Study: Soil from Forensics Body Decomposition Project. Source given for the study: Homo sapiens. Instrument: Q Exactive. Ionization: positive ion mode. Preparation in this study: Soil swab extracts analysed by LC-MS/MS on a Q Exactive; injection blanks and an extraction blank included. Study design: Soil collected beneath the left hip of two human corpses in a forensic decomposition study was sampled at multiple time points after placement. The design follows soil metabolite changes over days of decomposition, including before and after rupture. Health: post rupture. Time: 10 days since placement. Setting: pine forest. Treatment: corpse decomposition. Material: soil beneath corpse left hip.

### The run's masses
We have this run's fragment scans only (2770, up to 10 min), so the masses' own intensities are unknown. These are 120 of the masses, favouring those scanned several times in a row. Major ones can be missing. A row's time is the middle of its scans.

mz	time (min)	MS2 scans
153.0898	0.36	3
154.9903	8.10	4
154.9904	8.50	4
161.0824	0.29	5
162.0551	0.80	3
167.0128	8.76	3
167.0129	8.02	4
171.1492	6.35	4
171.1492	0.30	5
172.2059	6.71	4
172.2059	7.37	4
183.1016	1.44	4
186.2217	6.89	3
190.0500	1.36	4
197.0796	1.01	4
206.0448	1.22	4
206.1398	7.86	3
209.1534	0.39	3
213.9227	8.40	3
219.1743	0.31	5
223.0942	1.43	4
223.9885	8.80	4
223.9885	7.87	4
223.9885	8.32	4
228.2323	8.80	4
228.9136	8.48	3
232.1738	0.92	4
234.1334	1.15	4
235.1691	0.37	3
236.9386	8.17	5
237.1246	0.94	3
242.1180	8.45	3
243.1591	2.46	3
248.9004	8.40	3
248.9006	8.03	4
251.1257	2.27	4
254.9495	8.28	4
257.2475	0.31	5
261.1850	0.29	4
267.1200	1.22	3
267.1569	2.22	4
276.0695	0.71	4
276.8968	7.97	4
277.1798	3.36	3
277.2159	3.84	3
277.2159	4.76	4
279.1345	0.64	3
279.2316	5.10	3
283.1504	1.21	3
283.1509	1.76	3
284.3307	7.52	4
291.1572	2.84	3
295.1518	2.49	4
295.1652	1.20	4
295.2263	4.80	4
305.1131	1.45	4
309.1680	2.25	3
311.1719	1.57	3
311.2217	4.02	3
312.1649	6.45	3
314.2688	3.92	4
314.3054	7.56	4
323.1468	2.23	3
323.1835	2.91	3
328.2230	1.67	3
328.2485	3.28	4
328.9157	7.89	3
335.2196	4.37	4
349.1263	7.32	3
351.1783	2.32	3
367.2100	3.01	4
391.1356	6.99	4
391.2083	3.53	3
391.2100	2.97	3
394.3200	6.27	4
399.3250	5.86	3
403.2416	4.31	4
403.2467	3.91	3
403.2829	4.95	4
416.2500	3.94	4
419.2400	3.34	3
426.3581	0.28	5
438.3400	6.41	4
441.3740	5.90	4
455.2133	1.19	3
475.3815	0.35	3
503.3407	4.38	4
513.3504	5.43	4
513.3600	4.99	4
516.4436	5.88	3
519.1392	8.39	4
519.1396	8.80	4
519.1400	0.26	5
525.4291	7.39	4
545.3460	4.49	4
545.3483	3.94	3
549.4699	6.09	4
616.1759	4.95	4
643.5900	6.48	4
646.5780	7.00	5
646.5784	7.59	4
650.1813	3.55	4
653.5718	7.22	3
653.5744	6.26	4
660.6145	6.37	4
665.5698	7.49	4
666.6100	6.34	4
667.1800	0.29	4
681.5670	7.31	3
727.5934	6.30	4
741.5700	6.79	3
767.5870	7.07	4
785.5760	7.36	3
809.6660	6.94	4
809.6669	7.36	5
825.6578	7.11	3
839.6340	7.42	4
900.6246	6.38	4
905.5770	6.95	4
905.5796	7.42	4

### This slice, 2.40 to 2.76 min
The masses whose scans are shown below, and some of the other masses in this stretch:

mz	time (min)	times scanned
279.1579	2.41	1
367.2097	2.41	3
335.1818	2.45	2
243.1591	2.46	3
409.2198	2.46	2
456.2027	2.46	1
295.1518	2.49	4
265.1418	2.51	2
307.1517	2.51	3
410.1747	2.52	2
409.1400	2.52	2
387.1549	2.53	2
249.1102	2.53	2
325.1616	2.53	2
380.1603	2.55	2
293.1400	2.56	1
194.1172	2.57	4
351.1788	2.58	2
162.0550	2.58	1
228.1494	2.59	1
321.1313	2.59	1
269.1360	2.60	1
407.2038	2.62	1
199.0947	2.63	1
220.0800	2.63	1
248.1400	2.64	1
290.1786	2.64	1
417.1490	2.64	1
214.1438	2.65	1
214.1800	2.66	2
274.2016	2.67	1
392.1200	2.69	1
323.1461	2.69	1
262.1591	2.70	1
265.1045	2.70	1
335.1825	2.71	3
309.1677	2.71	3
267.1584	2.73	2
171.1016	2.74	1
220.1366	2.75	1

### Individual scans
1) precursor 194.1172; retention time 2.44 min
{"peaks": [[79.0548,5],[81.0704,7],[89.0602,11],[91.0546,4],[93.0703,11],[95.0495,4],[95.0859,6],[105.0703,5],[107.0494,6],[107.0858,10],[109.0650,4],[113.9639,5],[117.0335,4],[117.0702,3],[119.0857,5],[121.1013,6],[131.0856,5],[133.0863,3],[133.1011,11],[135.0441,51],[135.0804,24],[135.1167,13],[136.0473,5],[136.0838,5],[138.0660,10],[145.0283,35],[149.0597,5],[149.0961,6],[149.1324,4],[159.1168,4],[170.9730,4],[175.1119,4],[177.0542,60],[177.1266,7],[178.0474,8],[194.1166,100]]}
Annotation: Best ion formula, uncertain: C11H16NO2+.
Assigned peaks: 79.0548 C6H7+ (C5H9NO2 lost); 81.0704 C6H9+ (C5H7NO2 lost); 91.0546 C7H7+ (C4H9NO2 lost); 93.0703 C7H9+ (C4H7NO2 lost); 95.0495 C6H7O+ (C5H9NO lost); 95.0859 C7H11+ (C4H5NO2 lost); 105.0703 C8H9+ (C3H7NO2 lost); 107.0494 C7H7O+ (C4H9NO lost); 107.0858 C8H11+ (C3H5NO2 lost); 109.0650 C7H9O+ (C4H7NO lost); 117.0335 C8H5O+; 117.0702 C9H9+ (C2H7NO2 lost); 119.0857 C9H11+ (C2H5NO2 lost); 131.0856 C10H11+ (CH5NO2 lost); 135.0441 C8H7O2+ (C3H9N lost); 135.0804 C9H11O+ (C2H5NO lost); 149.0597 C9H9O2+ (C2H7N lost); 149.0961 C10H13O+ (CH3NO lost); 194.1166 C11H16NO2+ (precursor)

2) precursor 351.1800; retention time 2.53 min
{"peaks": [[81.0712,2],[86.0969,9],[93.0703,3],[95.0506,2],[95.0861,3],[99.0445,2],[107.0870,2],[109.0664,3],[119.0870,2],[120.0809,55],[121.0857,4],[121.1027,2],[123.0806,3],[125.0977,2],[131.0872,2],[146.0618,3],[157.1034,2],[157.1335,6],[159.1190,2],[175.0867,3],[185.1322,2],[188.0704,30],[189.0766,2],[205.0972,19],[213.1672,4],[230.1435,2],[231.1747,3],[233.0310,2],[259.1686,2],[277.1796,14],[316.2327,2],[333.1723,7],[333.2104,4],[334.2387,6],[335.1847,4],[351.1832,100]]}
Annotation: Likely formula C20H22N4O2 ([M+H]+, ion C20H23N4O2+).
Assigned peaks: 86.0969 C5H12N+; 93.0703 C7H9+; 95.0861 C7H11+; 99.0445 C5H7O2+; 120.0809 C8H10N+; 123.0806 C8H11O+; 157.1335 C8H17N2O+ (C12H6N2O lost); 175.0867 C10H11N2O+ (C10H12N2O lost); 185.1322 C14H17+ (C6H6N4O2 lost); 188.0704 C11H10NO2+ (C9H13N3 lost); 205.0972 C11H13N2O2+ (C9H10N2 lost); 333.1723 C20H21N4O+ (H2O lost); 351.1832 C20H23N4O2+ (precursor)
Chance of each structure for C20H22N4O2 [M+H]+: 32% NC(=O)C(Cc1c[nH]c2ccccc12)NC(=O)C(N)Cc1ccccc1; 68% other

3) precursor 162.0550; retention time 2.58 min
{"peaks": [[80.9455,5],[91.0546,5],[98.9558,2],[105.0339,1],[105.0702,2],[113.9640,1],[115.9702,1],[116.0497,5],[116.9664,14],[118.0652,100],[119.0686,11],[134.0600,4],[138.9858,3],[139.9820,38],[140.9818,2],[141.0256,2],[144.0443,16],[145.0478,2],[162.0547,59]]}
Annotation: [M+H]+ of C9H7NO2; a weak lead is Indole-3-carboxylic acid, O=C(O)c1c[nH]c2ccccc12 or something close to it. Likely class: Indoles and derivatives.
Assigned peaks: 91.0546 C7H7+ (C2HNO2 lost); 116.0497 C8H6N+ (CH2O2 lost); 118.0652 C8H8N+ (CO2 lost); 134.0600 C8H8NO+ (CO lost); 144.0443 C9H6NO+ (H2O lost); 162.0547 C9H8NO2+ (precursor)

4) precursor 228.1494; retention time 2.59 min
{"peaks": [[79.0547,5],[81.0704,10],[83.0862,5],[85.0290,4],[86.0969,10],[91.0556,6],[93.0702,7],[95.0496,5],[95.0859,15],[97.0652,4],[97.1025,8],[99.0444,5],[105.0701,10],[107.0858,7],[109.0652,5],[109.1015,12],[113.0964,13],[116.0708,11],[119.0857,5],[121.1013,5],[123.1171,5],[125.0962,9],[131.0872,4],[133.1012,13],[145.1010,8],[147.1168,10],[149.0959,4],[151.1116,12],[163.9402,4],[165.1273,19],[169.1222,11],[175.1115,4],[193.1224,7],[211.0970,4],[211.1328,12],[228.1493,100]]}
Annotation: By mass alone: 119.0857 C9H11+, 107.0858 C8H11+, 105.0701 C8H9+, 95.0859 C7H11+, 93.0702 C7H9+, 86.0969 C5H12N+, 83.0862 C6H11+, 81.0704 C6H9+, 79.0547 C6H7+. Often a marker: 86.0969 (leucine or isoleucine immonium); isomers are possible.

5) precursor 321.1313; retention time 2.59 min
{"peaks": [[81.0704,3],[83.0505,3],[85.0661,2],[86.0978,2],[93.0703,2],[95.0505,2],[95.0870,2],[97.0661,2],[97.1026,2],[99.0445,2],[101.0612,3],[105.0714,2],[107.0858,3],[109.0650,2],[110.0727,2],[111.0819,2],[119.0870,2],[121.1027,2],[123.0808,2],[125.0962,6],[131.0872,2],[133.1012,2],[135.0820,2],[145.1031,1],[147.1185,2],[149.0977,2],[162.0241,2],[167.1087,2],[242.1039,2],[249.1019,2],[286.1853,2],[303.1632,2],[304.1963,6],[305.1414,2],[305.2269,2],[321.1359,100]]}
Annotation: By mass alone: 107.0858 C8H11+, 97.0661 C6H9O+, 93.0703 C7H9+, 85.0661 C5H9O+, 81.0704 C6H9+.

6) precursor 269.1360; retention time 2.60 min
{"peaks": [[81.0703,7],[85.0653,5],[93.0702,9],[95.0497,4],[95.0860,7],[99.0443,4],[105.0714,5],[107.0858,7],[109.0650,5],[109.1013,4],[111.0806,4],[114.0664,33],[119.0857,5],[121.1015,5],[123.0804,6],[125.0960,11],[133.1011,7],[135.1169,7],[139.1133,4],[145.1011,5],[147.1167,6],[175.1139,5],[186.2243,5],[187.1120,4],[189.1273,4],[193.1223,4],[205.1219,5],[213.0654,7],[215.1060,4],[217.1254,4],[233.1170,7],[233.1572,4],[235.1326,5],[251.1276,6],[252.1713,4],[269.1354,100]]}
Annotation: Best ion formula, uncertain: C12H22NaO5+.
Assigned peaks: 81.0703 C6H9+ (C6H13NaO5 lost); 85.0653 C5H9O+ (C7H13NaO4 lost); 93.0702 C7H9+; 95.0497 C6H7O+; 95.0860 C7H11+ (C5H11NaO5 lost); 99.0443 C5H7O2+ (C7H15NaO3 lost); 107.0858 C8H11+; 109.0650 C7H9O+; 109.1013 C8H13+ (C4H9NaO5 lost); 111.0806 C7H11O+ (C5H11NaO4 lost); 119.0857 C9H11+; 123.0804 C8H11O+; 125.0960 C8H13O+ (C4H9NaO4 lost); 193.1223 C12H17O2+; 251.1276 C12H20NaO4+ (H2O lost); 269.1354 C12H22NaO5+ (precursor)

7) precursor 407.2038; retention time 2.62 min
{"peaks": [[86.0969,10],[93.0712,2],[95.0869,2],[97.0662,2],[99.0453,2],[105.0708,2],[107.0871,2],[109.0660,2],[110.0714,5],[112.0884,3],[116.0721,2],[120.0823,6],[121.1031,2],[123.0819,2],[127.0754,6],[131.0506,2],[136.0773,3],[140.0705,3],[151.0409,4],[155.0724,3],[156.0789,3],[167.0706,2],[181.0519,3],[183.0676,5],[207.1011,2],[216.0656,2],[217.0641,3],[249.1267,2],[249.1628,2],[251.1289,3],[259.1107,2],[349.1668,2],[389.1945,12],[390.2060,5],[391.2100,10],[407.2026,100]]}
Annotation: Losses from the precursor: H2O to 389.1945. By mass alone: 109.0660 C7H9O+, 105.0708 C8H9+, 99.0453 C5H7O2+, 86.0969 C5H12N+. Often a marker: 86.0969 (leucine or isoleucine immonium); isomers are possible.

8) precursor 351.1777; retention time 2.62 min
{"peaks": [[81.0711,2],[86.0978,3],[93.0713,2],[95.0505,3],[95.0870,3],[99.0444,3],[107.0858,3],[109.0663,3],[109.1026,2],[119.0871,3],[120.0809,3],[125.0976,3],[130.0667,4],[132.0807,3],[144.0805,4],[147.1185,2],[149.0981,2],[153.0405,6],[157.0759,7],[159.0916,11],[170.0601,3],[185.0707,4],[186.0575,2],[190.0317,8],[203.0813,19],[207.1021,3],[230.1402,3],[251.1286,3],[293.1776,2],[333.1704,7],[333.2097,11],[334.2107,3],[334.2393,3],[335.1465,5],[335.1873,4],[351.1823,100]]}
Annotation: By mass alone: 159.0916 C10H11N2+, 157.0759 C10H9N2+, 144.0805 C10H10N+, 132.0807 C9H10N+, 120.0809 C8H10N+, 107.0858 C8H11+, 81.0711 C6H9+. Often a marker: 159.0916 (tryptophan immonium), 120.0809 (phenylalanine immonium); isomers are possible.

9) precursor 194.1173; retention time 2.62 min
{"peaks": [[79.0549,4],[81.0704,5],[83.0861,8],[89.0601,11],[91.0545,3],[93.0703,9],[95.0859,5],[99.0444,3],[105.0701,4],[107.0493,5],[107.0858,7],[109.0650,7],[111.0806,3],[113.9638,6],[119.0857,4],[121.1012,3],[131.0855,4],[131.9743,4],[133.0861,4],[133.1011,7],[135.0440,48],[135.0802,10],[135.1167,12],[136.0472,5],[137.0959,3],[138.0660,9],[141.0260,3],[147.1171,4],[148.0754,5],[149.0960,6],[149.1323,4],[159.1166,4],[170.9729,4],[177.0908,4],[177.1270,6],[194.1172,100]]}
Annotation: Likely formula C11H15NO2 ([M+H]+, ion C11H16NO2+).
Assigned peaks: 79.0549 C6H7+ (C5H9NO2 lost); 81.0704 C6H9+ (C5H7NO2 lost); 83.0861 C6H11+ (C5H5NO2 lost); 91.0545 C7H7+ (C4H9NO2 lost); 93.0703 C7H9+ (C4H7NO2 lost); 95.0859 C7H11+ (C4H5NO2 lost); 99.0444 C5H7O2+ (C6H9N lost); 105.0701 C8H9+ (C3H7NO2 lost); 107.0493 C7H7O+ (C4H9NO lost); 107.0858 C8H11+ (C3H5NO2 lost); 109.0650 C7H9O+ (C4H7NO lost); 111.0806 C7H11O+ (C4H5NO lost); 119.0857 C9H11+ (C2H5NO2 lost); 131.0855 C10H11+ (CH5NO2 lost); 135.0440 C8H7O2+ (C3H9N lost); 135.0802 C9H11O+ (C2H5NO lost); 137.0959 C9H13O+ (C2H3NO lost); 148.0754 C9H10NO+ (C2H6O lost); 149.0960 C10H13O+ (CH3NO lost); 177.0908 C11H13O2+ (NH3 lost); 194.1172 C11H16NO2+ (precursor)

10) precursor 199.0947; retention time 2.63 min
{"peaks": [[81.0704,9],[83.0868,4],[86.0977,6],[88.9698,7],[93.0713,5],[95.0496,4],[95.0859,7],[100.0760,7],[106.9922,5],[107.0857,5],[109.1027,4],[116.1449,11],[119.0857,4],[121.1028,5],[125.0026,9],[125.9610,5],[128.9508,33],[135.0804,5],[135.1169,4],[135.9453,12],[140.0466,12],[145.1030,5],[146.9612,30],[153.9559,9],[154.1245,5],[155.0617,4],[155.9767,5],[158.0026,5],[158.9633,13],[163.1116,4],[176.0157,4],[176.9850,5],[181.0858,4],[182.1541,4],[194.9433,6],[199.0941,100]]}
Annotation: Losses from the precursor: H2O to 181.0858. By mass alone: 119.0857 C9H11+, 107.0857 C8H11+.

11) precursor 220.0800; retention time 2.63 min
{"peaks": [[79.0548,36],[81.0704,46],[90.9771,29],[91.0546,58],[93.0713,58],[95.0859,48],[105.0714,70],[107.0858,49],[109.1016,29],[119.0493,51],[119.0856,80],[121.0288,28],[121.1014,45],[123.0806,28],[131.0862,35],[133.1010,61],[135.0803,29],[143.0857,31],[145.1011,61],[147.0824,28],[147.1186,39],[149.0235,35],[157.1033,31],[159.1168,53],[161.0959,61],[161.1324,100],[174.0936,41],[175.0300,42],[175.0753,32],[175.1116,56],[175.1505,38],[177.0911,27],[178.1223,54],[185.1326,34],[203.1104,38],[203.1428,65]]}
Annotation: By mass alone: 143.0857 C11H11+, 131.0862 C10H11+, 119.0856 C9H11+, 107.0858 C8H11+, 95.0859 C7H11+, 91.0546 C7H7+, 81.0704 C6H9+, 79.0548 C6H7+. Often a marker: 91.0546 (benzyl or tropylium); isomers are possible.

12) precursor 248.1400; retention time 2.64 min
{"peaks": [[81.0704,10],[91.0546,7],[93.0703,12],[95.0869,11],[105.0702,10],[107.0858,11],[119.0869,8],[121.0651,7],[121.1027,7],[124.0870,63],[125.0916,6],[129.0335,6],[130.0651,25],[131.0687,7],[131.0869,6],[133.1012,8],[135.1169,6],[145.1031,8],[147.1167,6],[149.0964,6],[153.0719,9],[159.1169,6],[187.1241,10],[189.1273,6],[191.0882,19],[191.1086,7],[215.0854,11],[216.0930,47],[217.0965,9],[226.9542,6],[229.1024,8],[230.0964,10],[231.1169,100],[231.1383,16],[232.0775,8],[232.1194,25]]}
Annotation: By mass alone: 131.0869 C10H11+, 130.0651 C9H8N+, 107.0858 C8H11+, 105.0702 C8H9+, 93.0703 C7H9+, 91.0546 C7H7+, 81.0704 C6H9+. Often a marker: 130.0651 (indole methylene); isomers are possible.

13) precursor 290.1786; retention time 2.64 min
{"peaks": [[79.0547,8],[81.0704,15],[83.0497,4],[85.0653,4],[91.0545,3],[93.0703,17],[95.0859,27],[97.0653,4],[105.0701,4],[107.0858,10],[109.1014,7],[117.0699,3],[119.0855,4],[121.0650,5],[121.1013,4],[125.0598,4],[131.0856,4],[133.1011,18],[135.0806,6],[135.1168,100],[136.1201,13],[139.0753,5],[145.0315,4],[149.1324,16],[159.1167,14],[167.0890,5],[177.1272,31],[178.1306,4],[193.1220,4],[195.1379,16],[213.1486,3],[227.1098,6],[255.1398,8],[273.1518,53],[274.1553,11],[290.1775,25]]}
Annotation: Likely formula C14H24O3S ([M+NH4]+, ion C14H28NO3S+).
Assigned peaks: 79.0547 C6H7+; 81.0704 C6H9+; 85.0653 C5H9O+; 93.0703 C7H9+; 95.0859 C7H11+ (C7H17NO3S lost); 107.0858 C8H11+; 109.1014 C8H13+ (C6H15NO3S lost); 119.0855 C9H11+; 121.0650 C8H9O+; 125.0598 C7H9O2+; 131.0856 C10H11+; 135.0806 C9H11O+; 139.0753 C8H11O2+; 149.1324 C11H17+; 177.1272 C12H17O+; 195.1379 C12H19O2+; 227.1098 C12H19O2S+; 273.1518 C14H25O3S+ (NH3 lost); 290.1775 C14H28NO3S+ (precursor)

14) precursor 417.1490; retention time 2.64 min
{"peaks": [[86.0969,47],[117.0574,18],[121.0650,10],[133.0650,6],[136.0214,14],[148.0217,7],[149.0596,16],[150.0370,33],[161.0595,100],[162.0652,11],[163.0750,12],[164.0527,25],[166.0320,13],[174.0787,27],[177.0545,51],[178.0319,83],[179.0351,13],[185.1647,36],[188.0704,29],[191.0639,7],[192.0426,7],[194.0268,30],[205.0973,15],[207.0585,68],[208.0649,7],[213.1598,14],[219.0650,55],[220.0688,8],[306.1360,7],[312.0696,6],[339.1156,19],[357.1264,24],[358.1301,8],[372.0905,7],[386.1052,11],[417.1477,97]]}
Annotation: Likely formula C21H24N2O5S ([M+H]+, ion C21H25N2O5S+). Likely class: Benzothiazepines.
Assigned peaks: 86.0969 C5H12N+; 117.0574 C8H7N+•; 121.0650 C8H9O+; 133.0650 C9H9O+; 136.0214 C7H6NS+; 148.0217 C8H6NS+; 149.0596 C9H9O2+; 150.0370 C8H8NS+; 161.0595 C10H9O2+; 163.0750 C10H11O2+; 164.0527 C9H10NS+; 166.0320 C8H8NOS+; 174.0787 C10H10N2O+•; 177.0545 C10H9O3+; 178.0319 C9H8NOS+; 188.0704 C11H10NO2+; 191.0639 C10H11N2S+; 194.0268 C9H8NO2S+; 205.0973 C11H13N2O2+; 207.0585 C10H11N2OS+; 208.0649 C7H14NO4S+; 219.0650 C12H11O4+ (C9H14N2OS lost); 306.1360 C16H20NO5+ (C5H5NS lost); 312.0696 C17H14NO3S+ (C4H11NO2 lost); 339.1156 C19H19N2O2S+ (C2H6O3 lost); 357.1264 C19H21N2O3S+ (C2H4O2 lost); 372.0905 C19H18NO5S+ (C2H7N lost); 386.1052 C20H20NO5S+ (CH5N lost); 417.1477 C21H25N2O5S+ (precursor)

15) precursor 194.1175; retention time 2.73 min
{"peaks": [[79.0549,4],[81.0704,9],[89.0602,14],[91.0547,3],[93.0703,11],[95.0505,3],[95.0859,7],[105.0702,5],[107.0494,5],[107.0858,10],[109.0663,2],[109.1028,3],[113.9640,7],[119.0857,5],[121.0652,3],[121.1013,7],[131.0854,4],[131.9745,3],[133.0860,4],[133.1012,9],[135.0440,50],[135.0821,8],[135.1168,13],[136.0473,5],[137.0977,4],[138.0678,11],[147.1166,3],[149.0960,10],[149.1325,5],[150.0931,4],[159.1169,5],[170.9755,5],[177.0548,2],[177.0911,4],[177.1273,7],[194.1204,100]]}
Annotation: Formula candidates: C11H16NO2+ 0.68. If right, neutral C11H15NO2, [M+H]+. If C11H16NO2+: peaks explained: 177.0911 C11H13O2+, 149.0960 C10H13O+, 135.0440 C8H7O2+, 131.0854 C10H11+, 121.0652 C8H9O+, 119.0857 C9H11+, 107.0858 C8H11+, 107.0494 C7H7O+, 105.0702 C8H9+, 95.0859 C7H11+, 93.0703 C7H9+, 91.0547 C7H7+, 81.0704 C6H9+, 79.0549 C6H7+. Losses from the precursor: CH3NO to 149.0960, C3H9N to 135.0440.

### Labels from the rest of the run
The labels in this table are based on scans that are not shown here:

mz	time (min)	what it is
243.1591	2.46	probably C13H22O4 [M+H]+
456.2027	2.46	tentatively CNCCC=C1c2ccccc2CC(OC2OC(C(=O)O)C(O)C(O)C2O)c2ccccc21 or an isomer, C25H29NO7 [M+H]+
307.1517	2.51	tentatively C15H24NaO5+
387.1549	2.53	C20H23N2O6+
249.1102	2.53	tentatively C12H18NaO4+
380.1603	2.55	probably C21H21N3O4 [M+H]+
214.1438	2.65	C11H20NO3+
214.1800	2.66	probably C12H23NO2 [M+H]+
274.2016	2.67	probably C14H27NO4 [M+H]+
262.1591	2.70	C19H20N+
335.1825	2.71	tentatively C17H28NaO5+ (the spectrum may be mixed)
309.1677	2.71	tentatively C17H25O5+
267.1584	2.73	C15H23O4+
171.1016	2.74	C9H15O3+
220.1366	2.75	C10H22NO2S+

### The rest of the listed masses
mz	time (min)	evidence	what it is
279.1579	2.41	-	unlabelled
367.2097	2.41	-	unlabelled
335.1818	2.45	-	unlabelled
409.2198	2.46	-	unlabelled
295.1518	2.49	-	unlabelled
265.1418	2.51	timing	probably [M+Na]+ of the molecule that gives 243.1591 (C13H22O4)
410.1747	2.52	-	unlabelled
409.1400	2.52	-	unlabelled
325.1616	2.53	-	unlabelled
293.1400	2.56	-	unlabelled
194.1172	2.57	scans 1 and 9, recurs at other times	probably C11H15NO2 [M+H]+ (perhaps background, or a peak's tail)
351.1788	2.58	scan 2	probably C20H22N4O2 [M+H]+
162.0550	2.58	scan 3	tentatively Indole-3-carboxylic acid or an isomer, C9H7NO2 [M+H]+
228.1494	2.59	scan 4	unlabelled
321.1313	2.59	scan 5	unlabelled
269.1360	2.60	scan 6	tentatively C12H22NaO5+
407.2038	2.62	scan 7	unlabelled
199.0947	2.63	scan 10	unlabelled
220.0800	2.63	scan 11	unlabelled
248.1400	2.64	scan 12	unlabelled
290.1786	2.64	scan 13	probably C14H24O3S [M+NH4]+
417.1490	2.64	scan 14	probably C21H24N2O5S [M+H]+
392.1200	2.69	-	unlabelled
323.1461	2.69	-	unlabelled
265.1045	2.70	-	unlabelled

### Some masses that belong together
- At 2.46 min, 2 masses probably come from one molecule, C13H22O4: 243.1591 [M+H]+ and 265.1418 [M+Na]+.